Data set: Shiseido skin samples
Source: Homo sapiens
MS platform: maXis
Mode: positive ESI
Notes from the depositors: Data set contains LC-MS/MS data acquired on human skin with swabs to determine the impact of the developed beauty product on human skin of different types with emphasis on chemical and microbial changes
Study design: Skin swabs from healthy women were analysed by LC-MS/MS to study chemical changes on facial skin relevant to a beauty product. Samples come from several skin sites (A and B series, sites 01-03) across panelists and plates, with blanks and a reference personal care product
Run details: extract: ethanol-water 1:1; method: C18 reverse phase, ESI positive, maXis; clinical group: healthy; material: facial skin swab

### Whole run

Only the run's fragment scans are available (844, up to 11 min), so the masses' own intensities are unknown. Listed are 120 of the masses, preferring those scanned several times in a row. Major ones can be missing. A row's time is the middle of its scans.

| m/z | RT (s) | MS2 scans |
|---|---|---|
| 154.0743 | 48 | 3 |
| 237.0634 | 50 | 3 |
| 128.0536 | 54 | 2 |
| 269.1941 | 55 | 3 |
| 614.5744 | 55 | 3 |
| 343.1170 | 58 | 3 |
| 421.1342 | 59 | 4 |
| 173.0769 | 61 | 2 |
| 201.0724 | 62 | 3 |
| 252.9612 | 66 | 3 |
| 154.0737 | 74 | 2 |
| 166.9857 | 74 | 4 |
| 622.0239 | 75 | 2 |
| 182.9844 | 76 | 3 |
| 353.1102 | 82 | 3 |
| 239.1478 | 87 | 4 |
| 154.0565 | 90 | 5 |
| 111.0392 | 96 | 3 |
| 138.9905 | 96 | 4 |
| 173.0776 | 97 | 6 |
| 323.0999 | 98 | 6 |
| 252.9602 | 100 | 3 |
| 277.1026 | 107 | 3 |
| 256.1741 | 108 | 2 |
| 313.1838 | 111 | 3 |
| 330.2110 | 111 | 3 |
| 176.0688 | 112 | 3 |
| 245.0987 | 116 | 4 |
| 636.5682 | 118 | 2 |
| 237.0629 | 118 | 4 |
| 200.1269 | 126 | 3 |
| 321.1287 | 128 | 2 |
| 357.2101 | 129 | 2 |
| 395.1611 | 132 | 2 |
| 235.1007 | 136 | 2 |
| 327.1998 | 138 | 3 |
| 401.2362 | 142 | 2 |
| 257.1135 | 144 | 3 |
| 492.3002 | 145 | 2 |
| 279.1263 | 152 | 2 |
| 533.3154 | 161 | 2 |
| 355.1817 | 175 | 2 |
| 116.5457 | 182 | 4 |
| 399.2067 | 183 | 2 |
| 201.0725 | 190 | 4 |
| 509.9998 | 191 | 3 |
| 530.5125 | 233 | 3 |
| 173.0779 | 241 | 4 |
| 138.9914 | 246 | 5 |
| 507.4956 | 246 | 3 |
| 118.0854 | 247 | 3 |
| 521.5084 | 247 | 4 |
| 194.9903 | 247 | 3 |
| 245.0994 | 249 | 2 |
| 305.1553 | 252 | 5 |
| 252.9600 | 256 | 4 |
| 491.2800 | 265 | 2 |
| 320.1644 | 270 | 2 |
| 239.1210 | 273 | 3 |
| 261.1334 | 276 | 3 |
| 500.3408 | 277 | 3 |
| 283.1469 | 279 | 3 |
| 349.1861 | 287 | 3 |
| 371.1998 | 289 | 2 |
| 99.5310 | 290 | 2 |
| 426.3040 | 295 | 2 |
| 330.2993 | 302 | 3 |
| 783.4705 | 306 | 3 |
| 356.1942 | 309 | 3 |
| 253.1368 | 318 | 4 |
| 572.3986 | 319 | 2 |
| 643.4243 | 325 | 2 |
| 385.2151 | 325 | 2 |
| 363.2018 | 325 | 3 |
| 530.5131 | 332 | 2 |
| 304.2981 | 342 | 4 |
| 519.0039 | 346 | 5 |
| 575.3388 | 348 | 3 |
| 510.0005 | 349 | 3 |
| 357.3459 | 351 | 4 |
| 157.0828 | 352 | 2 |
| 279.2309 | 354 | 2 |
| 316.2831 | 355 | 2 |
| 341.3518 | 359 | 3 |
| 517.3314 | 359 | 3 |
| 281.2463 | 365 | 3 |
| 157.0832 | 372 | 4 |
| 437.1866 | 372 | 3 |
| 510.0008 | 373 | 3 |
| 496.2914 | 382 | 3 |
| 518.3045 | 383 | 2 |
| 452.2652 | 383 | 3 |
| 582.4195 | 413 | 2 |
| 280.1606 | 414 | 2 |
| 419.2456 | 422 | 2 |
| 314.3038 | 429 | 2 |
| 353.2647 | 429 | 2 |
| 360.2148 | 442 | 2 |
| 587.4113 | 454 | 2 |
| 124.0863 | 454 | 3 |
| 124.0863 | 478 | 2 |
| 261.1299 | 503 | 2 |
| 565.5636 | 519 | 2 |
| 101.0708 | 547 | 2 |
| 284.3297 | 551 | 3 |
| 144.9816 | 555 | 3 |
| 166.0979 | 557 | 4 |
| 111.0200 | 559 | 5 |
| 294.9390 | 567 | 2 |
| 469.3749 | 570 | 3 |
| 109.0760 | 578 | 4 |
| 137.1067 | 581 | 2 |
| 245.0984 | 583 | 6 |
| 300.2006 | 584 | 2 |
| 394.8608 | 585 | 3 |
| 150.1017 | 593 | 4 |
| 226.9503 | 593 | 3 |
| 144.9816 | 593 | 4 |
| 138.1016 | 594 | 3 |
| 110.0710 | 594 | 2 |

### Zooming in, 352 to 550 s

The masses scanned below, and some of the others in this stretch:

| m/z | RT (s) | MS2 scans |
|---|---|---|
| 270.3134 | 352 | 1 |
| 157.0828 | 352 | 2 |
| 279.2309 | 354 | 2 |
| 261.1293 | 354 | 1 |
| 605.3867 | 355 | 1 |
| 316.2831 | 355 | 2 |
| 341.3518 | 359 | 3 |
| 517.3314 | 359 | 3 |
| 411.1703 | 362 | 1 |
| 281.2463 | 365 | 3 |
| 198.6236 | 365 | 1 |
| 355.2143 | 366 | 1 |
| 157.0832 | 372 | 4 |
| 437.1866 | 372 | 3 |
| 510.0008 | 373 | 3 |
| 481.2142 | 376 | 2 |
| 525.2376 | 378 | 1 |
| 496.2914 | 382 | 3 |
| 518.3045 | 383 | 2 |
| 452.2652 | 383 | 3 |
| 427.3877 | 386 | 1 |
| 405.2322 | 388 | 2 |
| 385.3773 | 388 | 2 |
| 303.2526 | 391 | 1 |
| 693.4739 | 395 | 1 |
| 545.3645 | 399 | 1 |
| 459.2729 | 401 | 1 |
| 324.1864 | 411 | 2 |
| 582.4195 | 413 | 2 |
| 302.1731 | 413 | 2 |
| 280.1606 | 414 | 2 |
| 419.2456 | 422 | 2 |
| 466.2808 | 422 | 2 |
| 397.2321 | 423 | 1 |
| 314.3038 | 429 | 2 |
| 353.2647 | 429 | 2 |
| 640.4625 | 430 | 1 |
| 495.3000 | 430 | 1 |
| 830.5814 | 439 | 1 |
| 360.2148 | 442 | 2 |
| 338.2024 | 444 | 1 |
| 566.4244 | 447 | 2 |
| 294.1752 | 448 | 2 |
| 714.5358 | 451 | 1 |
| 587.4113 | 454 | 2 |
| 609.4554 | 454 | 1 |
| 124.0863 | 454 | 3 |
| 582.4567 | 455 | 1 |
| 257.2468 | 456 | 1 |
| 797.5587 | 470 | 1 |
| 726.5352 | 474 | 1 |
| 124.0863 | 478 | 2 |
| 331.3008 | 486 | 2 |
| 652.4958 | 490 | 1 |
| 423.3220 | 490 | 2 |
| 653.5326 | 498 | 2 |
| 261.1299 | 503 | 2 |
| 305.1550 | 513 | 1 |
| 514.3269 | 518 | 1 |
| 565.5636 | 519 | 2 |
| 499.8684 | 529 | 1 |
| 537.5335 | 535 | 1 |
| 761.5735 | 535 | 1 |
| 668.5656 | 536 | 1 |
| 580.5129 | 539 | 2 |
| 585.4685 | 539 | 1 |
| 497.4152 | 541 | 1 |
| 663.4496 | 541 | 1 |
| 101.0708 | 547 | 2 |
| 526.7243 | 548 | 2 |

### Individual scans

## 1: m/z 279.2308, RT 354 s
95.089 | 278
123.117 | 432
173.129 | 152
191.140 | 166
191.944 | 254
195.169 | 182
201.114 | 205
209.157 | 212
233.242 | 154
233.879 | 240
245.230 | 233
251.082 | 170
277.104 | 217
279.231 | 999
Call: Best ion formula, uncertain: C18H31O2+. A better scan would help confirm this. Much of the strong signal is not assigned to this ion.

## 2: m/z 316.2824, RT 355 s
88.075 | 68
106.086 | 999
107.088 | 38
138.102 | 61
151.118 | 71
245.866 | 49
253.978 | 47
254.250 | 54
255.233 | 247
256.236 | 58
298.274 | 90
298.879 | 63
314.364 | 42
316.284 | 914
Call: Likely N,N-bis(2-hydroxyethyl)tetradecanamide, CCCCCCCCCCCCCC(=O)N(CCO)CCO or a close isomer (C18H37NO3, [M+H]+). Confidence 0.71. Likely class: Fatty Acyls.
Annotated peaks: 88.075 = C4H10NO+ | 106.086 = C4H12NO2+ | 254.250 = C16H32NO+ (loss of C2H6O2) | 255.233 = C16H31O2+ (loss of C2H7NO) | 298.274 = C18H36NO2+ (loss of H2O) | 316.284 = precursor

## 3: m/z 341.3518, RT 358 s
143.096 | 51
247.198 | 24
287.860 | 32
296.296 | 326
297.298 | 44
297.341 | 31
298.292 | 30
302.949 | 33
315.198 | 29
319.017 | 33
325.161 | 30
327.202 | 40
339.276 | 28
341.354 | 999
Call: Ion C21H45N2O+, likely [M+H]+ of C21H44N2O; structure open. Confidence 0.90. Likely class: Fatty Acyls. A better scan would help confirm this.
Ranked candidates for C21H44N2O [M+H]+: N-[3-(dimethylamino)propyl]hexadecanamide, CCCCCCCCCCCCCCCC(=O)NCCCN(C)C: 0.40 | N-[2-(dimethylamino)ethyl]heptadecanamide, CCCCCCCCCCCCCCCCC(=O)NCCN(C)C: 0.05 | other: 0.55
Annotated peaks: 296.296 = C19H38NO+ (loss of C2H7N) | 341.354 = precursor

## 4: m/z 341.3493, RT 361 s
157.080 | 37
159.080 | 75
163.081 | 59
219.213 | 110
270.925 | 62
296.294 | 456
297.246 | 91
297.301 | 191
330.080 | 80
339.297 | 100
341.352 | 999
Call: Ion C21H45N2O+, likely [M+H]+ of C21H44N2O; structure open. A better scan would help confirm this. Confidence 0.88.
Ranked candidates for C21H44N2O [M+H]+: N-[3-(dimethylamino)propyl]hexadecanamide, CCCCCCCCCCCCCCCC(=O)NCCCN(C)C: 0.36 | N-[2-(dimethylamino)ethyl]heptadecanamide, CCCCCCCCCCCCCCCCC(=O)NCCN(C)C: 0.04 | other: 0.60
Annotated peaks: 296.294 = C19H38NO+ (loss of C2H7N) | 341.352 = precursor

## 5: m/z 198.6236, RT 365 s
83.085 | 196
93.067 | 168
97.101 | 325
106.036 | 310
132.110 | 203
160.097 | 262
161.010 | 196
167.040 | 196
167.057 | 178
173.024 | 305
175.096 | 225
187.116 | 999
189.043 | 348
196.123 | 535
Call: Unassigned.

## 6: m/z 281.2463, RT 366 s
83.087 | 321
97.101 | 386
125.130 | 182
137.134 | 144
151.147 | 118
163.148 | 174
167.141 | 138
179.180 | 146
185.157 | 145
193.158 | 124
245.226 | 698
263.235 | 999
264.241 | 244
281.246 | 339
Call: Ion C18H33O2+, likely [M+H]+ of C18H32O2; structure open. Confidence 0.80.
Annotated peaks: 83.087 = C6H11+ | 97.101 = C7H13+ | 137.134 = C10H17+ | 151.147 = C11H19+ | 163.148 = C12H19+ | 179.180 = C13H23+ | 193.158 = C13H21O+ (loss of C5H12O) | 245.226 = C18H29+ (loss of 2 H2O) | 263.235 = C18H31O+ (loss of H2O) | 281.246 = precursor

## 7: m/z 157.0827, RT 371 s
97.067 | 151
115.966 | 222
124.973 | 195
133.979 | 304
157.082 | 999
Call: Reads as inorganic or metal-containing ion. A better scan would help confirm this. Confidence 0.76.

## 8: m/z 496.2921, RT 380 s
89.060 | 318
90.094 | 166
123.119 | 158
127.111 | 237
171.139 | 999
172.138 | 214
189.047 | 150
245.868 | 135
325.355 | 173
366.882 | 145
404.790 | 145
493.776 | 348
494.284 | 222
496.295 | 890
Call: Small ions: 123.119 C9H15+, 89.060 C4H9O2+.

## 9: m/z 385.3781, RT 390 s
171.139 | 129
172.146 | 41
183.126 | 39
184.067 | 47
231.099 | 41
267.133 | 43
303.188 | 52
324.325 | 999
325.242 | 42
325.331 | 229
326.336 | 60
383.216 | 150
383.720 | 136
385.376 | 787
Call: Ion C23H49N2O2+, likely [M+H]+ of C23H48N2O2; structure open. A better scan would help confirm this. Confidence 0.71.
Ranked candidates for C23H48N2O2 [M+H]+: N,N-dimethyl-3-(octadecanoylamino)propan-1-amine oxide, CCCCCCCCCCCCCCCCCC(=O)NCCC[N+](C)(C)[O-]: 0.31 | other: 0.69
Annotated peaks: 171.139 = C10H19O2+ | 324.325 = C21H42NO+ (loss of C2H7NO) | 385.376 = precursor

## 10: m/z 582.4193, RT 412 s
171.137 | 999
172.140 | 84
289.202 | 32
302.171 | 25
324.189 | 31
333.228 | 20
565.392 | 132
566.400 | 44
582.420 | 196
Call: Mass differences fit NH3 to 565.392. Candidate ion formulas, none certain: C29H61NO8P+, score 0.11.

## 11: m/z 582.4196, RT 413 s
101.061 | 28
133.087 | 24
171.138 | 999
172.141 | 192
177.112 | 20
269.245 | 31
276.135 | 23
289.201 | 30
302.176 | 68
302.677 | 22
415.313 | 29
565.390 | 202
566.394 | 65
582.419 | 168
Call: Mass differences fit NH3 to 565.390.

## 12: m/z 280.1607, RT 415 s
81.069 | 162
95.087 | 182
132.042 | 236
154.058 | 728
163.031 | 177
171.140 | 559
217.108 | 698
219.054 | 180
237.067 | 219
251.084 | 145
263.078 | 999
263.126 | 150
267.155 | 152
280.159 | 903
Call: Small ions: 95.087 C7H11+.

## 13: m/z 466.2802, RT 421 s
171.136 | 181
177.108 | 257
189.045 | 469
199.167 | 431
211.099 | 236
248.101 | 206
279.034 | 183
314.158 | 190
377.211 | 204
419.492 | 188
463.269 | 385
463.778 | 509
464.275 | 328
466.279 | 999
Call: Best ion formula, uncertain: C20H45NNaO7S+. This ion alone may not settle the call.

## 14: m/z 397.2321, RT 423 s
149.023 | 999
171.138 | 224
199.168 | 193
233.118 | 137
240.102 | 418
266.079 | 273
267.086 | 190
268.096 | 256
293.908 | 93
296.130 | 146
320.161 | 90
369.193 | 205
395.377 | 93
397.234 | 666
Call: No annotation.

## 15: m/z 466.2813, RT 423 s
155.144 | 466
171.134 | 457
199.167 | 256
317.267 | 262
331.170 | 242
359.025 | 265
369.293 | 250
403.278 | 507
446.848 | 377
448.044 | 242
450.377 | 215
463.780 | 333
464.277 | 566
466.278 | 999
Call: Best ion formula, uncertain: C20H45NNaO7S+. This ion alone may not settle the call.

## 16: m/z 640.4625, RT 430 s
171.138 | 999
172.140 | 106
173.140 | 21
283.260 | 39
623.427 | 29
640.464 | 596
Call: Best ion formula, uncertain: C32H66NO11+. Confidence 0.71.
Ranked candidates for C32H62O11 [M+NH4]+: CCCCC(CC)C(=O)OCCOCCOCCOCCOCCOCCOCCOCCOC(=O)C(CC)CCCC: 0.31 | CCCCCCCC(=O)OCCOCCOCCOCCOCCOCCOCCOCCOC(=O)CCCCCCC: 0.05 | CCCCCCCC(=O)OCCOCCOCCOCCOCCOCCOCCOCCOC(=O)C(CC)CCCC: 0.04 | other: 0.60
Annotated peaks: 171.138 = C10H19O2+ | 640.464 = precursor

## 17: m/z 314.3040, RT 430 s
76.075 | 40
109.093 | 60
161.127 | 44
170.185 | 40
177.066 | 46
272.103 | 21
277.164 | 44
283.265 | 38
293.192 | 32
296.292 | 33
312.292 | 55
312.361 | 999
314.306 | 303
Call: Best ion formula, uncertain: C19H40NO2+.

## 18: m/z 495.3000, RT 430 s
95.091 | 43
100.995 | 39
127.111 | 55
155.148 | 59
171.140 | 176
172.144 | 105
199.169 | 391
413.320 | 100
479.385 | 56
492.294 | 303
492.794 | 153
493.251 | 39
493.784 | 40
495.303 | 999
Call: Small ions: 171.140 C10H19O2+.

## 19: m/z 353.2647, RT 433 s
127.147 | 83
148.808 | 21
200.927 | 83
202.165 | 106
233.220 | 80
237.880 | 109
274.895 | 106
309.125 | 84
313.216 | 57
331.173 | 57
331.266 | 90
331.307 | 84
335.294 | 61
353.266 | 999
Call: The ion is C19H38NaO4+. This ion alone may not settle the call.

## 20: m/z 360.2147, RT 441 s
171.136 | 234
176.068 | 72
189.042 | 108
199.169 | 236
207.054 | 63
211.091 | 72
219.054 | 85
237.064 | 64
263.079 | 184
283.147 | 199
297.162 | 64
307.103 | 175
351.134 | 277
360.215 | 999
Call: No annotation.

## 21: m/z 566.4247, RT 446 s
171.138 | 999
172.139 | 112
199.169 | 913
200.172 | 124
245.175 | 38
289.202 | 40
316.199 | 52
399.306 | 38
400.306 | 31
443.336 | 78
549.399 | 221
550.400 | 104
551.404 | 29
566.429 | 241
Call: Mass differences fit NH3 to 549.399.

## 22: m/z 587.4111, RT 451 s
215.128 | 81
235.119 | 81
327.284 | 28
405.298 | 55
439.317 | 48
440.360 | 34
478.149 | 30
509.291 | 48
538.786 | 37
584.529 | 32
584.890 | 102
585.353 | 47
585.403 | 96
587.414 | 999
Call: The ion is C30H60NaO9+. This ion alone may not settle the call.

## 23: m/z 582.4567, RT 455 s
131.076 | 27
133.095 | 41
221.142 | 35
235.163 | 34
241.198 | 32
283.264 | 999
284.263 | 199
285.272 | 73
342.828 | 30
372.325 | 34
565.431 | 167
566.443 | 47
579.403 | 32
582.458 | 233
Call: Likely CCCCCCCCCCCCCCCC(=O)OCCOCCOCCOCCOCCOCCOCCO or a close isomer (C30H60O9, [M+NH4]+). Confidence 0.72. Likely class: Fatty Acyls.
Annotated peaks: 283.264 = C18H35O2+ | 565.431 = C30H61O9+ (loss of NH3) | 582.458 = precursor

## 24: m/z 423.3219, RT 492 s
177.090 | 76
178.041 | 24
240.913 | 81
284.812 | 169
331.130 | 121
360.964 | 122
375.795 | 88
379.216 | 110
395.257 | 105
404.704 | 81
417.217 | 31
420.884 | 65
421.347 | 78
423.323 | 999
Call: Best ion formula, uncertain: C27H44NaO2+. This ion alone may not settle the call.

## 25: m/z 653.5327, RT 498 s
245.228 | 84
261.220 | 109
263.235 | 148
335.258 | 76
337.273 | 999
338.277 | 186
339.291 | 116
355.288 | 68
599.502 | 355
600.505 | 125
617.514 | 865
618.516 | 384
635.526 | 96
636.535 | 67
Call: Ion C39H73O7+, likely [M+H]+ of C39H72O7; structure open. Confidence 0.95.
Annotated peaks: 245.228 = C18H29+ | 261.220 = C18H29O+ | 263.235 = C18H31O+ | 335.258 = C21H35O3+ | 337.273 = C21H37O3+ | 339.291 = C21H39O3+ | 355.288 = C21H39O4+ | 599.502 = C39H67O4+ (loss of 3 H2O) | 617.514 = C39H69O5+ (loss of 2 H2O) | 635.526 = C39H71O6+ (loss of H2O)

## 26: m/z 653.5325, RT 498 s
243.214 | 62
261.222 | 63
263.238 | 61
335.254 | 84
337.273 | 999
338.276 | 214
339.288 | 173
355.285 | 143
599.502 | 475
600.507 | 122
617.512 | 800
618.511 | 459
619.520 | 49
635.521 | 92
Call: Ion C39H73O7+, likely [M+H]+ of C39H72O7; structure open. Confidence 0.95.
Annotated peaks: 261.222 = C18H29O+ | 263.238 = C18H31O+ | 337.273 = C21H37O3+ | 339.288 = C21H39O3+ | 355.285 = C21H39O4+ | 599.502 = C39H67O4+ (loss of 3 H2O) | 617.512 = C39H69O5+ (loss of 2 H2O) | 635.521 = C39H71O6+ (loss of H2O)

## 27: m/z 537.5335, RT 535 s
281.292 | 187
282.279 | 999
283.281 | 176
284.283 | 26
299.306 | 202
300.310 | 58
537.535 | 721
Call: Tentatively N-[2-(hexadecanoylamino)ethyl]hexadecanamide, CCCCCCCCCCCCCCCC(=O)NCCNC(=O)CCCCCCCCCCCCCCC or a related isomer (C34H68N2O2, [M+H]+). Confidence 0.68. Likely class: Fatty Acyls.
Annotated peaks: 281.292 = C18H37N2+ | 282.279 = C18H36NO+ | 299.306 = C18H39N2O+ | 537.535 = precursor

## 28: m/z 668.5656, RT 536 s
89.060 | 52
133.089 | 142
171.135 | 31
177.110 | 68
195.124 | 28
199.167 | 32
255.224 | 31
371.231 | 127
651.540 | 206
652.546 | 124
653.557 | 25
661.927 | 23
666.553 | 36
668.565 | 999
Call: Mass differences fit NH3 to 651.540. Small ions: 89.060 C4H9O2+.

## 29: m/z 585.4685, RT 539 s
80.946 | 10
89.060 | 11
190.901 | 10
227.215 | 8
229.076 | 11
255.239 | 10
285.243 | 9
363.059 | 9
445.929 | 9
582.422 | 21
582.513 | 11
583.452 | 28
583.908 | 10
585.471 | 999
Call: Small ions: 89.060 C4H9O2+.

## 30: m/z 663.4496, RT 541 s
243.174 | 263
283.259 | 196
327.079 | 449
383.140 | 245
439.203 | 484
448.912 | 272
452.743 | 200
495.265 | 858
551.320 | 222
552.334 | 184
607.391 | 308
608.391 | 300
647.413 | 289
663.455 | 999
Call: Best ion formula, uncertain: C42H64O4P+. Confidence 0.57. Likely class: Organic phosphoric acids and derivatives.
Ranked candidates for C42H63O4P [M+H]+: Tris(2,4-di-tert-butylphenyl)phosphate, CC(C)(C)c1ccc(OP(=O)(Oc2ccc(C(C)(C)C)cc2C(C)(C)C)Oc2ccc(C(C)(C)C)cc2C(C)(C)C)c(C(C)(C)C)c1: 0.34 | other: 0.66
Annotated peaks: 243.174 = C17H23O+ | 383.140 = C22H24O4P+ | 439.203 = C26H32O4P+ | 495.265 = C30H40O4P+ | 607.391 = C38H56O4P+ (loss of C4H8) | 663.455 = precursor

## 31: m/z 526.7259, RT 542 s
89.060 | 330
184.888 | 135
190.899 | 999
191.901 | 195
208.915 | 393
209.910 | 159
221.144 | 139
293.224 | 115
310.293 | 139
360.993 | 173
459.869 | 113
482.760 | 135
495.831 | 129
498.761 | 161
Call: Reads as inorganic or metal-containing ion. A better scan would help confirm this. Confidence 0.77.

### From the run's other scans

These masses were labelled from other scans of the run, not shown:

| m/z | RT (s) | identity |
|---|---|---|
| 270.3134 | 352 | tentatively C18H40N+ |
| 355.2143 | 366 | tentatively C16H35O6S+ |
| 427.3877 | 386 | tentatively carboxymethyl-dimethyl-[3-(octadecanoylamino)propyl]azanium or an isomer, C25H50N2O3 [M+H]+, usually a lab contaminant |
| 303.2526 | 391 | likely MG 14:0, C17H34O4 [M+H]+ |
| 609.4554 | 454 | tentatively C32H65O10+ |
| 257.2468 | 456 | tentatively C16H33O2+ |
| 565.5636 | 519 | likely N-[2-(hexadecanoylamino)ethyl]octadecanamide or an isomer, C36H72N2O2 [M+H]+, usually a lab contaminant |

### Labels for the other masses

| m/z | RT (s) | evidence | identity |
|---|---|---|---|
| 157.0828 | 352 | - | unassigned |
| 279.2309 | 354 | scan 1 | tentatively C18H31O2+ (the spectrum may be mixed) |
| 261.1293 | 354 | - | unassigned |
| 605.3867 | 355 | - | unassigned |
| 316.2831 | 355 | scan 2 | likely N,N-bis(2-hydroxyethyl)tetradecanamide or an isomer, C18H37NO3 [M+H]+, usually a lab contaminant |
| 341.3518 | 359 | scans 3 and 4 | probably C21H44N2O [M+H]+ |
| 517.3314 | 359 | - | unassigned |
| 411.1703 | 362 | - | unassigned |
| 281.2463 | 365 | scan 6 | probably C18H32O2 [M+H]+ |
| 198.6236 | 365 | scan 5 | unassigned |
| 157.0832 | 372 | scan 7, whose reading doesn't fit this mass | unassigned |
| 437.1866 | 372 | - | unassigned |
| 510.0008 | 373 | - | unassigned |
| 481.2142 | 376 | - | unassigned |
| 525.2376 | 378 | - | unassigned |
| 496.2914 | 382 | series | probably a PEG-type polymer or detergent, one of a series 44.026 Da apart in neutral mass |
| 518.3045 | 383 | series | probably a PEG-type polymer or detergent, one of a series 44.026 Da apart in neutral mass |
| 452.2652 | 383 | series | probably a PEG-type polymer or detergent, one of a series 44.026 Da apart in neutral mass |
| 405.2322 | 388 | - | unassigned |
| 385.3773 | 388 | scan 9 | probably C23H48N2O2 [M+H]+ |
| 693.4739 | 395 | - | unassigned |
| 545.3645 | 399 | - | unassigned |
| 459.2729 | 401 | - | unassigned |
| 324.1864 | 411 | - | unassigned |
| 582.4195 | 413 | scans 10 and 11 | unassigned |
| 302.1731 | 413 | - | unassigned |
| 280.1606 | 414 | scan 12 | unassigned |
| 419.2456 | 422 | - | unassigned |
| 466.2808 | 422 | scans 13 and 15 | tentatively C20H45NNaO7S+ |
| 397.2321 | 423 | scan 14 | unassigned |
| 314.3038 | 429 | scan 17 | tentatively C19H40NO2+ |
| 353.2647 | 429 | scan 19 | probably C19H38NaO4+ |
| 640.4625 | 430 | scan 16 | tentatively C32H66NO11+ |
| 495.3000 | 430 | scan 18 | unassigned |
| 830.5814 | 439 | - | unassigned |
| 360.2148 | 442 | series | probably a PEG-type polymer or detergent, one of a series 44.026 Da apart in neutral mass |
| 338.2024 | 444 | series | probably a PEG-type polymer or detergent, one of a series 44.026 Da apart in neutral mass |
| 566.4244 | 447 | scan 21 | unassigned |
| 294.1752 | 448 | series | probably a PEG-type polymer or detergent, one of a series 44.026 Da apart in neutral mass |
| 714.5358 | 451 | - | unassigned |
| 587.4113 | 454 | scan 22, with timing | probably [M+Na]+ of the molecule that gives 582.4567 (likely CCCCCCCCCCCCCCCC(=O)OCCOCCOCCOCCOCCOCCOCCO or an isomer), usually a lab contaminant |
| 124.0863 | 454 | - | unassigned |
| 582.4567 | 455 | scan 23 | likely CCCCCCCCCCCCCCCC(=O)OCCOCCOCCOCCOCCOCCOCCO or an isomer, C30H60O9 [M+NH4]+, usually a lab contaminant |
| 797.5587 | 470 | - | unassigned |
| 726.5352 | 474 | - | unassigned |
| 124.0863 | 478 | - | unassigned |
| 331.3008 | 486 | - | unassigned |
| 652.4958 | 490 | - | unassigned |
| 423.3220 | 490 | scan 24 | tentatively C27H44NaO2+ |
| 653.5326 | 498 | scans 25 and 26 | probably C39H72O7 [M+H]+ |
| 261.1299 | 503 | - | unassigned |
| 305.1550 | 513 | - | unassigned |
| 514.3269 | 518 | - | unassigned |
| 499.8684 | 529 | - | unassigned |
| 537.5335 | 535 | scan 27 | tentatively N-[2-(hexadecanoylamino)ethyl]hexadecanamide or an isomer, C34H68N2O2 [M+H]+, usually a lab contaminant |
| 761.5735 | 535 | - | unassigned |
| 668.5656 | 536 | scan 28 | unassigned |
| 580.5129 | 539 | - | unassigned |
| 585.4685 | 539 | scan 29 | unassigned |
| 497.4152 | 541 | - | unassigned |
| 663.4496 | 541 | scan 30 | tentatively C42H64O4P+ |
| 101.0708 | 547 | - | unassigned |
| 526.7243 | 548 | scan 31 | probably an inorganic or metal-containing ion |

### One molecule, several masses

- At 455 s, 2 masses probably come from one molecule, likely CCCCCCCCCCCCCCCC(=O)OCCOCCOCCOCCOCCOCCOCCO or an isomer (C30H60O9), usually a lab contaminant: 582.4567 [M+NH4]+ and 587.4113 [M+Na]+.